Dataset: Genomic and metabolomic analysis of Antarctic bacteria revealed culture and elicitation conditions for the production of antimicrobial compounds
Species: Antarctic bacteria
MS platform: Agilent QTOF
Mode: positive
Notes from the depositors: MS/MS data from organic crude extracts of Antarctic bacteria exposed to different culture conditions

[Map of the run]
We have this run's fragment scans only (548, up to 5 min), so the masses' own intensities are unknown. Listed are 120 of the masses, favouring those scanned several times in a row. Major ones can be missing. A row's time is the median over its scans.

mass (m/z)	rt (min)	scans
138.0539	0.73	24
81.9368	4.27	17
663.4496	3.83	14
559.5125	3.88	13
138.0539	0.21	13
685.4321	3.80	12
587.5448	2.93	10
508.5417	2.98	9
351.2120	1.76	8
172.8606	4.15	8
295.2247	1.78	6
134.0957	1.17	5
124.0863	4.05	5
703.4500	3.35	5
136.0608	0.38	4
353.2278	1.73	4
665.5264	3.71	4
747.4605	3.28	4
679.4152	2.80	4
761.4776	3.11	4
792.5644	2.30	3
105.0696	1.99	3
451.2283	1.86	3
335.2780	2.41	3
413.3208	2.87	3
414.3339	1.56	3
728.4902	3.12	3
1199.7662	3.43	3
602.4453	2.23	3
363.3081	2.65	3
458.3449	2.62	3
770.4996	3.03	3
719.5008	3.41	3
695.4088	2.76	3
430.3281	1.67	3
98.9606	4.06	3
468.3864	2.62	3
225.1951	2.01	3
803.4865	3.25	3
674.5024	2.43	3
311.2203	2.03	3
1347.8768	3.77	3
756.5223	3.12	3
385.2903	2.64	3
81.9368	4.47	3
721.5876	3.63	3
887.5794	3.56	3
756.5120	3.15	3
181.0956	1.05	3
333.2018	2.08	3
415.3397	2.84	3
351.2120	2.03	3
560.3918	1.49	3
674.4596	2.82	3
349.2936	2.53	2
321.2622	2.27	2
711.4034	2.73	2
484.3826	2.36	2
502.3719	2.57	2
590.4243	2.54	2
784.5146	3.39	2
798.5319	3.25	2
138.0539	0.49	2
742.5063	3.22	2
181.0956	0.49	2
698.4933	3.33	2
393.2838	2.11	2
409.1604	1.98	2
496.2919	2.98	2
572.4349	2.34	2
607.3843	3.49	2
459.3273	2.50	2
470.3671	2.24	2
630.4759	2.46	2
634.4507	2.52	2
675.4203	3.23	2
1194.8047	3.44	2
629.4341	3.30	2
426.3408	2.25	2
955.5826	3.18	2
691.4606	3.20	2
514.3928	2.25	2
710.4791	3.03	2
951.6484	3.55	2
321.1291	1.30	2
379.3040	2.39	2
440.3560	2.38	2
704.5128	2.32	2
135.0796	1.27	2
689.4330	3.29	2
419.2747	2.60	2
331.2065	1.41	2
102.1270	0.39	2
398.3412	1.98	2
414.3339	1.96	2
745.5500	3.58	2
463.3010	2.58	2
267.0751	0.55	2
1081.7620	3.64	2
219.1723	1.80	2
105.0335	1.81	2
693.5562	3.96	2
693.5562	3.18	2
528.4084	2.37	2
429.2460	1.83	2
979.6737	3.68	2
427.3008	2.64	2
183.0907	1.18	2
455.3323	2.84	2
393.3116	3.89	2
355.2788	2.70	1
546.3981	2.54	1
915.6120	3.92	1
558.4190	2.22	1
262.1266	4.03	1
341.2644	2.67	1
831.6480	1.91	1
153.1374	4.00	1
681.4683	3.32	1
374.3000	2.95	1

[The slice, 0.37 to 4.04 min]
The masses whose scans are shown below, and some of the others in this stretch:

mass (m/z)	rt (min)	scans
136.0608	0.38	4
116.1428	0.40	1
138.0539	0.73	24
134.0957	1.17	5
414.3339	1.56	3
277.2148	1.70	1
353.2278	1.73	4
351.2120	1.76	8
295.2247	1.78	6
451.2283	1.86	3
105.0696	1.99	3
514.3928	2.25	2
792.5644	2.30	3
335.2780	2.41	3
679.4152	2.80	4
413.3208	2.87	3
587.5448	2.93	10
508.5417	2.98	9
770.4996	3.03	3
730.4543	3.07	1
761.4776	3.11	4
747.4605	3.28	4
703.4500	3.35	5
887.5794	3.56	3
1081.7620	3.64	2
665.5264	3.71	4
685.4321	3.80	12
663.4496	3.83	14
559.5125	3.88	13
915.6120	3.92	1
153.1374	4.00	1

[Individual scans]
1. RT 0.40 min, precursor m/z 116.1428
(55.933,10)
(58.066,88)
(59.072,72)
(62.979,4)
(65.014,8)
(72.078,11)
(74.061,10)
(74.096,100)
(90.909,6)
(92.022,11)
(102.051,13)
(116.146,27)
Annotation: The ion is C7H18N+. Confidence 1.00.
Peak formulas, by exact mass: 74.096 C4H12N+; 58.066 C3H8N+

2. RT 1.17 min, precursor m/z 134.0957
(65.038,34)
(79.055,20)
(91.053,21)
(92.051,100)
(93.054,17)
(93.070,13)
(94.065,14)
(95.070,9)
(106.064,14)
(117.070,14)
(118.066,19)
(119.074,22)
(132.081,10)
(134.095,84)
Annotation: The ion is C9H12N+. Confidence 0.92.
Peak formulas, by exact mass: 134.095 C9H12N+ (precursor); 118.066 C8H8N+; 117.070 C9H9+; 106.064 C7H8N+; 94.065 C6H8N+; 93.070 C7H9+; 92.051 C6H6N+; 91.053 C7H7+; 79.055 C6H7+; 65.038 C5H5+

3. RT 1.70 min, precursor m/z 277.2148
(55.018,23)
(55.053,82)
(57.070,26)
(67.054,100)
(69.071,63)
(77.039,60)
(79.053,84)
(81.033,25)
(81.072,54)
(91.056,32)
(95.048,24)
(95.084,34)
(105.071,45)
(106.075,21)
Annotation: The ion is C18H29O2+. Confidence 1.00.
Peak formulas, by exact mass: 95.084 C7H11+; 95.048 C6H7O+; 81.033 C5H5O+; 79.053 C6H7+; 77.039 C6H5+; 69.071 C5H9+; 67.054 C5H7+; 57.070 C4H9+; 55.053 C4H7+; 55.018 C3H3O+

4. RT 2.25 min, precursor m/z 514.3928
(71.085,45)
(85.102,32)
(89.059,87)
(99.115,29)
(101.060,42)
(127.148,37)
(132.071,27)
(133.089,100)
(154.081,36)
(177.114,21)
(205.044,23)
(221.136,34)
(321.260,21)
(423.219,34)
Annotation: Tentative composition C25H56NO9+. Confidence 0.74.
Peak formulas, by exact mass: 321.260 C17H37O5+; 221.136 C10H21O5+; 127.148 C9H19+; 101.060 C5H9O2+; 99.115 C7H15+; 89.059 C4H9O2+; 85.102 C6H13+; 71.085 C5H11+

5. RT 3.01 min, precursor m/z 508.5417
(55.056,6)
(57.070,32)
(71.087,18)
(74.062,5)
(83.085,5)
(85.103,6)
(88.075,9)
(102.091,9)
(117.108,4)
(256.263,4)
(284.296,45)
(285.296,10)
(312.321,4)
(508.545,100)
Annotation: C34H70NO+; most likely C34H69NO as [M+H]+. No structure assigned. Confidence 0.80.
Peak formulas, by exact mass: 508.545 C34H70NO+ (precursor); 284.296 C18H38NO+; 256.263 C16H34NO+; 102.091 C5H12NO+; 88.075 C4H10NO+; 83.085 C6H11+; 71.087 C5H11+; 57.070 C4H9+
Ranked candidates for C34H69NO [M+H]+: N-hexadecyloctadecanamide, CCCCCCCCCCCCCCCCCC(=O)NCCCCCCCCCCCCCCCC (0.20); N-octadecylhexadecanamide, CCCCCCCCCCCCCCCCCCNC(=O)CCCCCCCCCCCCCCC (0.07); something else (0.73)

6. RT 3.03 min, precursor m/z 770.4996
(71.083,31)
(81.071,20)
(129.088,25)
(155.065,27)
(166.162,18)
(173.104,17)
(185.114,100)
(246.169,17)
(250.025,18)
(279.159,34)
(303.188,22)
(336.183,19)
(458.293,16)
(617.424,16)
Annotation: Fragments with one fitting formula: 81.071 C6H9+.

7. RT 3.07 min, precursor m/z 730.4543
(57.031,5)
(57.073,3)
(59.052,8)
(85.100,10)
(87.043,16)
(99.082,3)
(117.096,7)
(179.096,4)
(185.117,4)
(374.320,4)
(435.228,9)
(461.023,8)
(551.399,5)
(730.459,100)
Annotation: Fragments with one fitting formula: 87.043 C4H7O2+, 85.100 C6H13+.

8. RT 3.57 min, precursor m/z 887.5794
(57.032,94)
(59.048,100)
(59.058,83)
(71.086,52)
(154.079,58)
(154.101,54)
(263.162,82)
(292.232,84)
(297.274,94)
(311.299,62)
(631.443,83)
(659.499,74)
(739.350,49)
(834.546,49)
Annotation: Fragments with one fitting formula: 71.086 C5H11+, 59.048 C3H7O+, 57.032 C3H5O+.

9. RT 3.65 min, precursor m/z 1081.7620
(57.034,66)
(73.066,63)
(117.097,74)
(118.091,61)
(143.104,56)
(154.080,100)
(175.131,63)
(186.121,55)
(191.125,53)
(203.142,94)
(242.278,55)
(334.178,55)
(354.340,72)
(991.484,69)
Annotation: Fragments with one fitting formula: 73.066 C4H9O+, 57.034 C3H5O+.

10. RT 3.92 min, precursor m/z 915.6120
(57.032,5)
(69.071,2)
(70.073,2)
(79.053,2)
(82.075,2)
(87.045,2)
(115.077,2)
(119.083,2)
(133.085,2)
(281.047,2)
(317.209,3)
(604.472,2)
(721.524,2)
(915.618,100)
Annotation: Fragments with one fitting formula: 115.077 C6H11O2+, 87.045 C4H7O2+, 69.071 C5H9+, 57.032 C3H5O+.

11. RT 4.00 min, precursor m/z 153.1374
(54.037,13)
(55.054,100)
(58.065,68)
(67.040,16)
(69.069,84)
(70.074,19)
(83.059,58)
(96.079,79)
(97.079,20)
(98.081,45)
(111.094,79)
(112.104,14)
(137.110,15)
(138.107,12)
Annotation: The ion is C9H17N2+. Confidence 1.00.
Peak formulas, by exact mass: 96.079 C6H10N+; 83.059 C4H7N2+; 69.069 C5H9+; 58.065 C3H8N+; 55.054 C4H7+

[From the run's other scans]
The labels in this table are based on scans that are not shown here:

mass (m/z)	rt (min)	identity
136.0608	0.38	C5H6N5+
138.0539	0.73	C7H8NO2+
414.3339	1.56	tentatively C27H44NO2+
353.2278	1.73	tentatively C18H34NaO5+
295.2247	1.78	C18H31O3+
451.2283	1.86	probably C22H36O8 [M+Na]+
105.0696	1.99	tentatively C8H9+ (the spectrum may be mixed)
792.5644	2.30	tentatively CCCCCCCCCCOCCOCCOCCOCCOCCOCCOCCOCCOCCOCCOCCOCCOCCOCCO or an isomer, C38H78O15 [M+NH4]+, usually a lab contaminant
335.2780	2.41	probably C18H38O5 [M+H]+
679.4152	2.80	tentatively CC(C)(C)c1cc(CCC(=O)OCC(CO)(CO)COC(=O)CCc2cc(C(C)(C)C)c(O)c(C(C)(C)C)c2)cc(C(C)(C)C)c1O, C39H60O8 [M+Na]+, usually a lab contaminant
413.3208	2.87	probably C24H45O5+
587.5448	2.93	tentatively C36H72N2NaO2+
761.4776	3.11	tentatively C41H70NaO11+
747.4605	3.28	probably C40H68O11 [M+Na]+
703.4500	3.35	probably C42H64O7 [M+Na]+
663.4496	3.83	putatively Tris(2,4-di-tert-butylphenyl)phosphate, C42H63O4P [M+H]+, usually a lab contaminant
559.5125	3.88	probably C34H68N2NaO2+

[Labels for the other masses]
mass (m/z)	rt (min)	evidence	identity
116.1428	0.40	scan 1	C7H18N+
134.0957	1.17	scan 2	C9H12N+
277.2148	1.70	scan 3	C18H29O2+
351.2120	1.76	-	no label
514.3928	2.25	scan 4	tentatively C25H56NO9+, in a PEG-type series, so probably a contaminant
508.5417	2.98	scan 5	probably C34H69NO [M+H]+
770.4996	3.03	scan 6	no label
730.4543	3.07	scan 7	no label
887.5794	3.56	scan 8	no label
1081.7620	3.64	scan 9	no label
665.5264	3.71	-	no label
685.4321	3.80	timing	probably [M+Na]+ of the molecule that gives 663.4496 (putatively Tris(2,4-di-tert-butylphenyl)phosphate), usually a lab contaminant
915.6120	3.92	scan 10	no label
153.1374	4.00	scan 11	C9H17N2+

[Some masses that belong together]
- At 3.83 min, 2 masses probably come from one molecule, putatively Tris(2,4-di-tert-butylphenyl)phosphate (C42H63O4P), usually a lab contaminant: 663.4496 [M+H]+ and 685.4321 [M+Na]+.